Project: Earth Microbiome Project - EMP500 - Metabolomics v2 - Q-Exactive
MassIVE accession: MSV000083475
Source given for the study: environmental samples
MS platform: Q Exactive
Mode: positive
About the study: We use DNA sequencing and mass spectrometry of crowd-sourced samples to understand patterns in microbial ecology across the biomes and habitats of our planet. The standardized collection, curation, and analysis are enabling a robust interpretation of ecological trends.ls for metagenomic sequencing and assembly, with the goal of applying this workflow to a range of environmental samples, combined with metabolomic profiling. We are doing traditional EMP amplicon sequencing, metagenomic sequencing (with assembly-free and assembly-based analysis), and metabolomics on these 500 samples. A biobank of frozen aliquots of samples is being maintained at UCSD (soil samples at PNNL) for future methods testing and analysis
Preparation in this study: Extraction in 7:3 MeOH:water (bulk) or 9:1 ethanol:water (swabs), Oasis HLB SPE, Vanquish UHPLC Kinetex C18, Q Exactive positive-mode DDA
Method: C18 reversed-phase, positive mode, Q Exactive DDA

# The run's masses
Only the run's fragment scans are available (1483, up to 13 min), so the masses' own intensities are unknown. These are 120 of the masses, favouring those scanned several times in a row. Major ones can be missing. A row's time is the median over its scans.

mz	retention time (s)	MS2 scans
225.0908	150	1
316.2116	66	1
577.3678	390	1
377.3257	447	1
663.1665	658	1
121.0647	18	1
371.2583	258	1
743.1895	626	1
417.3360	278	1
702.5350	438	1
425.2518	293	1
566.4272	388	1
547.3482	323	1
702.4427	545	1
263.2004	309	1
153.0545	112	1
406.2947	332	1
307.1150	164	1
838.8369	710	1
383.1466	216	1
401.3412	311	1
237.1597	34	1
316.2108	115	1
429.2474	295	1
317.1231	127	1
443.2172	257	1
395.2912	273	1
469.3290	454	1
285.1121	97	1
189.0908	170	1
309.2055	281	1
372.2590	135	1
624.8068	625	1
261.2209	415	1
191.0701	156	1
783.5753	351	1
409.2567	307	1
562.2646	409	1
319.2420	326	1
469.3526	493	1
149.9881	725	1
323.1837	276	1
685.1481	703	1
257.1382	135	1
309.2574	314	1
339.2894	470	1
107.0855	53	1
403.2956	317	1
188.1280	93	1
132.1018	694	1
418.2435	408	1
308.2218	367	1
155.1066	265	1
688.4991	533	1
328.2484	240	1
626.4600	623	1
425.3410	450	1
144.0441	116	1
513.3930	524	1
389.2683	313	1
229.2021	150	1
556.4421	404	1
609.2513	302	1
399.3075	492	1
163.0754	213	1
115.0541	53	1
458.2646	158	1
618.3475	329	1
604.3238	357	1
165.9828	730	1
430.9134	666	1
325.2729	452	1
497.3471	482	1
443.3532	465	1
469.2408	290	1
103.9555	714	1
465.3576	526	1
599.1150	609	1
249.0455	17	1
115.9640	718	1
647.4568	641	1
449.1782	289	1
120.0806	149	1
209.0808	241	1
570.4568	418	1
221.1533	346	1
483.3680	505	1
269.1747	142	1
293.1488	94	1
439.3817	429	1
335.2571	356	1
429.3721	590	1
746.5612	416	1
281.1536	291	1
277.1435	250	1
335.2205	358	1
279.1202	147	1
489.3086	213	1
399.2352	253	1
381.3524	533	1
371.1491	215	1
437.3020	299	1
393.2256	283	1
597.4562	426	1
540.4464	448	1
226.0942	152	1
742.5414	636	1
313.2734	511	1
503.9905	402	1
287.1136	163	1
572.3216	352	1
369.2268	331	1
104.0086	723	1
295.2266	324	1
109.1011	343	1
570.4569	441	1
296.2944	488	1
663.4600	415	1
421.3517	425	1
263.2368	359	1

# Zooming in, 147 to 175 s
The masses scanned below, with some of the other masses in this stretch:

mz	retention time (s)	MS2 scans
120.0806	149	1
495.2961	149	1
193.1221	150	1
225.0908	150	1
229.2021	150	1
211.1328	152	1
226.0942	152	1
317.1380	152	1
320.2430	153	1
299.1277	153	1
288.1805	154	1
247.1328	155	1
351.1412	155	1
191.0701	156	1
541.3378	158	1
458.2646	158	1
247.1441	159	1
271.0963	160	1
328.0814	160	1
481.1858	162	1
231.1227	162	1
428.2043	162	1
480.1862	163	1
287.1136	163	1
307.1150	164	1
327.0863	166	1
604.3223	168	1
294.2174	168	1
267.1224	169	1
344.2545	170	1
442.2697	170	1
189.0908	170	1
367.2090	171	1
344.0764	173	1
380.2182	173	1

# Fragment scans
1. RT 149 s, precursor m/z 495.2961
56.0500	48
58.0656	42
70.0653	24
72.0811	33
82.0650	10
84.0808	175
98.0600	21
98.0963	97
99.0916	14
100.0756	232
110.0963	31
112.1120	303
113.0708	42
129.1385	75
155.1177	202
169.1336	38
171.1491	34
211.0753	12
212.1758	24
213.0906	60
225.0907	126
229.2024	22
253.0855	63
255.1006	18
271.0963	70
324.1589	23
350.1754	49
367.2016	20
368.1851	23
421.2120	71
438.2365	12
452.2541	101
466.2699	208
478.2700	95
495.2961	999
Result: Ion C28H39N4O4+, likely [M+H]+ of C28H38N4O4; structure open. Class: Macrolactams.
Peak formulas, by exact mass:
  m/z 495.2961 C28H39N4O4+ (precursor)
  m/z 478.2700 C28H36N3O4+ loss of NH3
  m/z 466.2699 C27H36N3O4+ loss of CH3N
  m/z 452.2541 C26H34N3O4+ loss of C2H5N
  m/z 421.2120 C25H29N2O4+ loss of C3H10N2
  m/z 368.1851 C22H26NO4+
  m/z 367.2016 C22H27N2O3+
  m/z 350.1754 C22H24NO3+
  m/z 324.1589 C20H22NO3+
  m/z 271.0963 C16H15O4+
  m/z 255.1006 C16H15O3+
  m/z 253.0855 C16H13O3+
  m/z 229.2024 C11H25N4O+
  m/z 225.0907 C15H13O2+
  m/z 213.0906 C14H13O2+
  m/z 212.1758 C11H22N3O+
  m/z 171.1491 C9H19N2O+
  m/z 169.1336 C9H17N2O+
  m/z 155.1177 C8H15N2O+
  m/z 129.1385 C7H17N2+
  m/z 113.0708 C5H9N2O+
  m/z 112.1120 C7H14N+
  m/z 110.0963 C7H12N+
  m/z 100.0756 C5H10NO+
  m/z 99.0916 C5H11N2+
  m/z 98.0963 C6H12N+
  m/z 98.0600 C5H8NO+
  m/z 84.0808 C5H10N+
  m/z 72.0811 C4H10N+
  m/z 70.0653 C4H8N+
  m/z 58.0656 C3H8N+
  m/z 56.0500 C3H6N+
Chance of each structure for C28H38N4O4 [M+H]+:
  O=C1CC2NCCCNCCCCN(CCCN1)C(=O)CCc1ccc(O)c(c1)Oc1ccc2cc1 (in silico) (0.18)
  not listed (0.82)

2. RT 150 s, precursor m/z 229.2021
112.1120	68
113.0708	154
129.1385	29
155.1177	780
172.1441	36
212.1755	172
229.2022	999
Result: Ion C11H25N4O+, likely [M+H]+ of C11H24N4O; structure open.
Peak formulas, by exact mass:
  m/z 229.2022 C11H25N4O+ (precursor)
  m/z 212.1755 C11H22N3O+ loss of NH3
  m/z 172.1441 C8H18N3O+ loss of C3H7N
  m/z 155.1177 C8H15N2O+ loss of C3H10N2
  m/z 113.0708 C5H9N2O+
  m/z 112.1120 C7H14N+
Chance of each structure for C11H24N4O [M+H]+:
  NCCCNCCCCN1CCCNC1=O (in silico) (0.15)
  N-(3-aminopropyl)-N'-(3-isocyanatopropyl)butane-1,4-diamine, NCCCNCCCCNCCCN=C=O (0.03)
  not listed (0.82)

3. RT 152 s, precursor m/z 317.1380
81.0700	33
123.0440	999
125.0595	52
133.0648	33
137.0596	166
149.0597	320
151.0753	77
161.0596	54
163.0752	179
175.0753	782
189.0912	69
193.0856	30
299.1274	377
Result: The ion is C18H21O5+.
Peak formulas, by exact mass:
  m/z 299.1274 C18H19O4+ loss of H2O
  m/z 189.0912 C12H13O2+
  m/z 175.0753 C11H11O2+
  m/z 163.0752 C10H11O2+
  m/z 161.0596 C10H9O2+
  m/z 151.0753 C9H11O2+
  m/z 149.0597 C9H9O2+
  m/z 137.0596 C8H9O2+
  m/z 125.0595 C7H9O2+
  m/z 123.0440 C7H7O2+

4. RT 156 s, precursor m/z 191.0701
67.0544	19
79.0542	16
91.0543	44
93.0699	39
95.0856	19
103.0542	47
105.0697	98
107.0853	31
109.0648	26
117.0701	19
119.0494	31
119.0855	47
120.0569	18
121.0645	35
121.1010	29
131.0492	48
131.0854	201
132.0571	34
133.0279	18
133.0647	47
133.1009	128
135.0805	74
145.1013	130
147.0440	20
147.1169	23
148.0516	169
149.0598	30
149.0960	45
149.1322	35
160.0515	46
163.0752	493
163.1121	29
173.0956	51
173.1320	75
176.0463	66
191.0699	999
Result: Tentatively 3,4-Dimethoxycinnamic acid, COc1ccc(C=CC(=O)O)cc1OC or a related isomer (C11H12O4, [M+H-H2O]+).
Peak formulas, by exact mass:
  m/z 191.0699 C11H11O3+ (precursor)
  m/z 176.0463 C10H8O3+•
  m/z 163.0752 C10H11O2+ loss of CO
  m/z 149.0598 C9H9O2+ loss of C2H2O
  m/z 148.0516 C9H8O2+•
  m/z 147.0440 C9H7O2+ loss of C2H4O
  m/z 135.0805 C9H11O+ loss of C2O2
  m/z 133.0647 C9H9O+ loss of C2H2O2
  m/z 131.0492 C9H7O+ loss of C2H4O2
  m/z 121.0645 C8H9O+ loss of C3H2O2
  m/z 119.0855 C9H11+ loss of C2O3
  m/z 119.0494 C8H7O+ loss of C3H4O2
  m/z 109.0648 C7H9O+ loss of C4H2O2
  m/z 107.0853 C8H11+ loss of C3O3
  m/z 105.0697 C8H9+ loss of C3H2O3
  m/z 103.0542 C8H7+ loss of C3H4O3
  m/z 93.0699 C7H9+ loss of C4H2O3
  m/z 91.0543 C7H7+
Chance of each structure for C11H12O4 [M+H-H2O]+:
  3,4-Dimethoxycinnamic acid, COc1ccc(C=CC(=O)O)cc1OC (0.44)
  3,5-Dimethoxycinnamic acid, COc1cc(C=CC(=O)O)cc(OC)c1 (0.03)
  not listed (0.53)

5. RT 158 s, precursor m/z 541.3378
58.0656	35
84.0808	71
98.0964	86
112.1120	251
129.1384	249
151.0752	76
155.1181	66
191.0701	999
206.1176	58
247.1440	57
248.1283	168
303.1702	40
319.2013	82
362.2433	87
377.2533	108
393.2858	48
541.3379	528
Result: Ion C30H45N4O5+, likely [M+H]+ of C30H44N4O5; structure open.
Peak formulas, by exact mass:
  m/z 541.3379 C30H45N4O5+ (precursor)
  m/z 393.2858 C21H37N4O3+
  m/z 377.2533 C20H33N4O3+
  m/z 362.2433 C20H32N3O3+
  m/z 319.2013 C18H27N2O3+
  m/z 303.1702 C17H23N2O3+
  m/z 248.1283 C14H18NO3+
  m/z 247.1440 C14H19N2O2+
  m/z 206.1176 C12H16NO2+
  m/z 191.0701 C11H11O3+
  m/z 155.1181 C8H15N2O+
  m/z 151.0752 C9H11O2+
  m/z 129.1384 C7H17N2+
  m/z 112.1120 C7H14N+
  m/z 98.0964 C6H12N+
  m/z 84.0808 C5H10N+

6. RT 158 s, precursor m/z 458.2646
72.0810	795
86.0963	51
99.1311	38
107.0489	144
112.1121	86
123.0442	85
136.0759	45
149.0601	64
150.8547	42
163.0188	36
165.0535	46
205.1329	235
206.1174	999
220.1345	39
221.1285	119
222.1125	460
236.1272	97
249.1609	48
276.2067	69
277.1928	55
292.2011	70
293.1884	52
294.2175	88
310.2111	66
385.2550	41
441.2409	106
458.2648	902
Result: Ion C25H36N3O5+, likely [M+H]+ of C25H35N3O5; structure open. Class: Phenols.
Peak formulas, by exact mass:
  m/z 458.2648 C25H36N3O5+ (precursor)
  m/z 294.2175 C16H28N3O2+
  m/z 292.2011 C16H26N3O2+
  m/z 276.2067 C16H26N3O+
  m/z 236.1272 C13H18NO3+
  m/z 222.1125 C12H16NO3+
  m/z 221.1285 C12H17N2O2+
  m/z 206.1174 C12H16NO2+
  m/z 205.1329 C12H17N2O+
  m/z 149.0601 C9H9O2+
  m/z 136.0759 C8H10NO+
  m/z 123.0442 C7H7O2+
  m/z 112.1121 C7H14N+
  m/z 107.0489 C7H7O+
  m/z 86.0963 C5H12N+
  m/z 72.0810 C4H10N+
Chance of each structure for C25H35N3O5 [M+H]+:
  NCCCCN(CCCNC(=O)CCc1ccc(O)cc1)C(=O)CCc1ccc(O)c(O)c1 (in silico) (0.10)
  NCCCCN(CCCNC(=O)CCc1ccc(O)c(O)c1)C(=O)CCc1ccc(O)cc1 (in silico) (0.06)
  not listed (0.84)

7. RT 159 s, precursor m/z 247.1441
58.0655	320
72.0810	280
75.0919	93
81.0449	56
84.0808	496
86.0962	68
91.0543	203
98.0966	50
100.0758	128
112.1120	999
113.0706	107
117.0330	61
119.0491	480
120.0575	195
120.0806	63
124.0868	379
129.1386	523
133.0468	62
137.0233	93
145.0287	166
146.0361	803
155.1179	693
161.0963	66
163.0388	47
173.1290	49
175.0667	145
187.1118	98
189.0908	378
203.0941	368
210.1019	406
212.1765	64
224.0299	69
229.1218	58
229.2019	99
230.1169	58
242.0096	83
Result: The ion is C14H19N2O2+. Another ion of the same compound would help confirm this.
Peak formulas, by exact mass:
  m/z 230.1169 C14H16NO2+ loss of NH3
  m/z 203.0941 C12H13NO2+•
  m/z 189.0908 C12H13O2+ loss of C2H6N2
  m/z 187.1118 C13H15O+ loss of CH4N2O
  m/z 161.0963 C11H13O+ loss of C3H6N2O
  m/z 155.1179 C8H15N2O+ loss of C6H4O
  m/z 146.0361 C9H6O2+•
  m/z 145.0287 C9H5O2+
  m/z 120.0806 C8H10N+
  m/z 120.0575 C8H8O+•
  m/z 119.0491 C8H7O+
  m/z 117.0330 C8H5O+
  m/z 113.0706 C5H9N2O+
  m/z 112.1120 C7H14N+
  m/z 100.0758 C5H10NO+
  m/z 98.0966 C6H12N+
  m/z 91.0543 C7H7+
  m/z 86.0962 C5H12N+
  m/z 84.0808 C5H10N+
  m/z 81.0449 C4H5N2+
  m/z 75.0919 C3H11N2+
  m/z 72.0810 C4H10N+
  m/z 58.0655 C3H8N+

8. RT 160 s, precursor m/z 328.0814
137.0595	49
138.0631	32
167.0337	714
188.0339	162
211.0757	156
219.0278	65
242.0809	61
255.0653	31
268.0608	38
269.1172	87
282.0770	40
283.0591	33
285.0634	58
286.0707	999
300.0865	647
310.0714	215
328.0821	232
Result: The ion is C17H14NO6+.
Peak formulas, by exact mass:
  m/z 328.0821 C17H14NO6+ (precursor)
  m/z 310.0714 C17H12NO5+ loss of H2O
  m/z 300.0865 C16H14NO5+ loss of CO
  m/z 286.0707 C15H12NO5+ loss of C2H2O
  m/z 242.0809 C14H12NO3+ loss of C3H2O3
  m/z 219.0278 C11H7O5+
  m/z 211.0757 C14H11O2+
  m/z 188.0339 C10H6NO3+
  m/z 167.0337 C8H7O4+
  m/z 137.0595 C8H9O2+

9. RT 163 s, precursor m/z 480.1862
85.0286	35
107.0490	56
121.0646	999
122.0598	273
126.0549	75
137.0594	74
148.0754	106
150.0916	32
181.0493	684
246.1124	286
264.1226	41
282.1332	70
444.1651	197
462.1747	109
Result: The ion is C23H30NO10+.
Peak formulas, by exact mass:
  m/z 462.1747 C23H28NO9+ loss of H2O
  m/z 444.1651 C23H26NO8+ loss of 2 H2O
  m/z 282.1332 C14H20NO5+
  m/z 264.1226 C14H18NO4+
  m/z 246.1124 C14H16NO3+
  m/z 181.0493 C9H9O4+
  m/z 148.0754 C9H10NO+
  m/z 137.0594 C8H9O2+
  m/z 126.0549 C6H8NO2+
  m/z 122.0598 C7H8NO+
  m/z 121.0646 C8H9O+
  m/z 107.0490 C7H7O+

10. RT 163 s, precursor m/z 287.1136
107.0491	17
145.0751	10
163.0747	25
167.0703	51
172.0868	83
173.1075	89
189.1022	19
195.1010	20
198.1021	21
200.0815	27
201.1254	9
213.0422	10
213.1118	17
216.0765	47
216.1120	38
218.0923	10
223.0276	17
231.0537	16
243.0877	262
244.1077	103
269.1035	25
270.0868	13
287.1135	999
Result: [M+H]+ of C14H14N4O3; best candidate, uncertain: 10-(2-hydroxyethyl)-7,8-dimethylbenzo[g]pteridine-2,4-dione, Cc1cc2nc3c(=O)[nH]c(=O)nc-3n(CCO)c2cc1C. Class: Pteridines and derivatives.
Peak formulas, by exact mass:
  m/z 287.1135 C14H15N4O3+ (precursor)
  m/z 270.0868 C14H12N3O3+ loss of NH3
  m/z 269.1035 C14H13N4O2+ loss of H2O
  m/z 244.1077 C13H14N3O2+ loss of HNCO
  m/z 243.0877 C12H11N4O2+ loss of C2H4O
  m/z 216.0765 C11H10N3O2+ loss of C3H5NO
  m/z 200.0815 C11H10N3O+ loss of C3H5NO2
  m/z 198.1021 C12H12N3+ loss of C2H3NO3
  m/z 189.1022 C11H13N2O+ loss of C3H2N2O2
  m/z 173.1075 C11H13N2+
  m/z 172.0868 C10H10N3+
  m/z 167.0703 C9H11O3+
  m/z 163.0747 C10H11O2+
  m/z 107.0491 C7H7O+
Chance of each structure:
  10-(2-hydroxyethyl)-7,8-dimethylbenzo[g]pteridine-2,4-dione, Cc1cc2nc3c(=O)[nH]c(=O)nc-3n(CCO)c2cc1C as [M+H]+ (0.50)
  Cc1cc2c(cc1C)N(CCO)C1=NC(=O)NC(=O)C1(O)N2 as [M+H-H2O]+ (0.05)
  not listed (0.45)

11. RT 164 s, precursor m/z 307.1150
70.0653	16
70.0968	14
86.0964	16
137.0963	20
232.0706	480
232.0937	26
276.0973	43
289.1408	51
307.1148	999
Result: Ion C14H20NaO6+, likely [M+Na]+ of C14H20O6; structure open. Class: Cinnamyl alcohols.
Peak formulas, by exact mass:
  m/z 307.1148 C14H20NaO6+ (precursor)
  m/z 232.0706 C11H13NaO4+•
  m/z 137.0963 C9H13O+
Chance of each structure for C14H20O6 [M+Na]+:
  COc1cc(C=CCO)cc(OC)c1OC(CO)CO (0.48)
  not listed (0.52)

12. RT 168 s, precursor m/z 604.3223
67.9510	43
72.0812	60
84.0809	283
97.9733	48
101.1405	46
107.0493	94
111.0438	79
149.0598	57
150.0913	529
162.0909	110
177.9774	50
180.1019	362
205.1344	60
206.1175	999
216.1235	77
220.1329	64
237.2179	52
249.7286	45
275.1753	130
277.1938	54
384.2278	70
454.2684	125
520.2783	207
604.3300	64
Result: Tentative composition C31H46N3O9+.
Peak formulas, by exact mass:
  m/z 520.2783 C27H40N2O8+•
  m/z 454.2684 C26H36N3O4+
  m/z 384.2278 C22H30N3O3+
  m/z 275.1753 C16H23N2O2+
  m/z 220.1329 C13H18NO2+
  m/z 216.1235 C10H18NO4+
  m/z 206.1175 C12H16NO2+
  m/z 180.1019 C10H14NO2+
  m/z 162.0909 C10H12NO+
  m/z 150.0913 C9H12NO+
  m/z 149.0598 C9H9O2+
  m/z 111.0438 C6H7O2+
  m/z 107.0493 C7H7O+
  m/z 84.0809 C5H10N+
  m/z 72.0812 C4H10N+
Chance of each structure for C31H45N3O9 [M+H]+:
  O=C(CCc1ccc(O)cc1)NCCCN(CCCCNCC(=O)C(O)C(O)C(O)CO)C(=O)CCc1ccc(O)cc1 (in silico) (0.14)
  not listed (0.86)

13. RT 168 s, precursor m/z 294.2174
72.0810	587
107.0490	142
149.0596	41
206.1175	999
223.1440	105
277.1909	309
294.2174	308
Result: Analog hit: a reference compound | NCCCCNCCCNC(=O)C=Cc1ccccc1 | [M+H]+ | delta +18.0106 | +H2O. Ion formula C16H28N3O2+. Probably water added: a hydrated form, or a less dehydrated ion of the same compound; the site is not known. The scaffold is a hypothesis.
Peak formulas, by exact mass:
  m/z 294.2174 C16H28N3O2+ (precursor)
  m/z 277.1909 C16H25N2O2+ loss of NH3
  m/z 223.1440 C12H19N2O2+ loss of C4H9N
  m/z 206.1175 C12H16NO2+ loss of C4H12N2
  m/z 149.0596 C9H9O2+
  m/z 72.0810 C4H10N+

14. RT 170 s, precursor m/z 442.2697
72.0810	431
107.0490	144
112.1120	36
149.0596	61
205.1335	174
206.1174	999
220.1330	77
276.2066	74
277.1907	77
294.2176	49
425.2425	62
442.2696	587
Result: Ion C25H36N3O4+, likely [M+H]+ of C25H35N3O4; structure open. Class: Phenols.
Peak formulas, by exact mass:
  m/z 442.2696 C25H36N3O4+ (precursor)
  m/z 425.2425 C25H33N2O4+ loss of NH3
  m/z 294.2176 C16H28N3O2+
  m/z 277.1907 C16H25N2O2+
  m/z 276.2066 C16H26N3O+
  m/z 220.1330 C13H18NO2+
  m/z 206.1174 C12H16NO2+
  m/z 205.1335 C12H17N2O+
  m/z 149.0596 C9H9O2+
  m/z 107.0490 C7H7O+
  m/z 72.0810 C4H10N+
Chance of each structure for C25H35N3O4 [M+H]+:
  NCCCCN(CCCNC(=O)CCc1ccc(O)cc1)C(=O)CCc1ccc(O)cc1 (in silico) (0.17)
  O=C(CCc1ccc(O)cc1)NCCCCNCCCNC(=O)CCc1ccc(O)cc1 (in silico) (0.03)
  not listed (0.80)

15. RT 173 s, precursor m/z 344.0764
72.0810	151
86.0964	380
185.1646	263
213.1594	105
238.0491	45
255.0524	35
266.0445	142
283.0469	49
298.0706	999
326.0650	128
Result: Ion C17H14NO7+, likely [M+H]+ of C17H13NO7; structure open.
Peak formulas, by exact mass:
  m/z 326.0650 C17H12NO6+ loss of H2O
  m/z 298.0706 C16H12NO5+ loss of CH2O2
  m/z 266.0445 C15H8NO4+ loss of C2H6O3
  m/z 238.0491 C14H8NO3+

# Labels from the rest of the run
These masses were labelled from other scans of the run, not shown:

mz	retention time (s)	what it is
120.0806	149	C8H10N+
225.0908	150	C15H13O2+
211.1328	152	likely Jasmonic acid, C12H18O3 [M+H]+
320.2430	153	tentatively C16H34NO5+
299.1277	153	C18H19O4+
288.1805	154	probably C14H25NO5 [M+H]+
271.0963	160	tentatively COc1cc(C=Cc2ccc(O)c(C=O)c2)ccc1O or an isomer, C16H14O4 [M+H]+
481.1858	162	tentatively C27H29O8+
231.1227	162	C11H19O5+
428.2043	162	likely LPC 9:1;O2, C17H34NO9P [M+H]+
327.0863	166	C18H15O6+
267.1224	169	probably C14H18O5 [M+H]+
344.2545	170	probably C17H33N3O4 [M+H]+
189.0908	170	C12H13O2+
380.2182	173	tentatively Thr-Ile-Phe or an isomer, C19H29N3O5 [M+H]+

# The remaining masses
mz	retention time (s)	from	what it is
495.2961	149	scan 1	probably C28H38N4O4 [M+H]+
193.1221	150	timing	probably [M+H-H2O]+ of the molecule that gives 211.1328 (likely Jasmonic acid)
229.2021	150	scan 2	probably C11H24N4O [M+H]+
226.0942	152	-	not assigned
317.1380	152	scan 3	C18H21O5+
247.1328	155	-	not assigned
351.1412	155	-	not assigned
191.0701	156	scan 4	tentatively 3,4-Dimethoxycinnamic acid or an isomer, C11H12O4 [M+H-H2O]+
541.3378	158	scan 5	probably C30H44N4O5 [M+H]+
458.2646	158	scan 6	probably C25H35N3O5 [M+H]+
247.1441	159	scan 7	probably C14H19N2O2+
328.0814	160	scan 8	C17H14NO6+
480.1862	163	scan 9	C23H30NO10+
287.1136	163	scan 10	tentatively 10-(2-hydroxyethyl)-7,8-dimethylbenzo[g]pteridine-2,4-dione, C14H14N4O3 [M+H]+
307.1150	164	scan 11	probably C14H20O6 [M+Na]+
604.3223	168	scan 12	tentatively C31H46N3O9+
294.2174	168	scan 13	C16H28N3O2+
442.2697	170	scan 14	probably C25H35N3O4 [M+H]+
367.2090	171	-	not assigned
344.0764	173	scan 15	probably C17H13NO7 [M+H]+

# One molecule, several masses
- At 152 s, 2 masses probably come from one molecule, likely Jasmonic acid (C12H18O3): 211.1328 [M+H]+ and 193.1221 [M+H-H2O]+.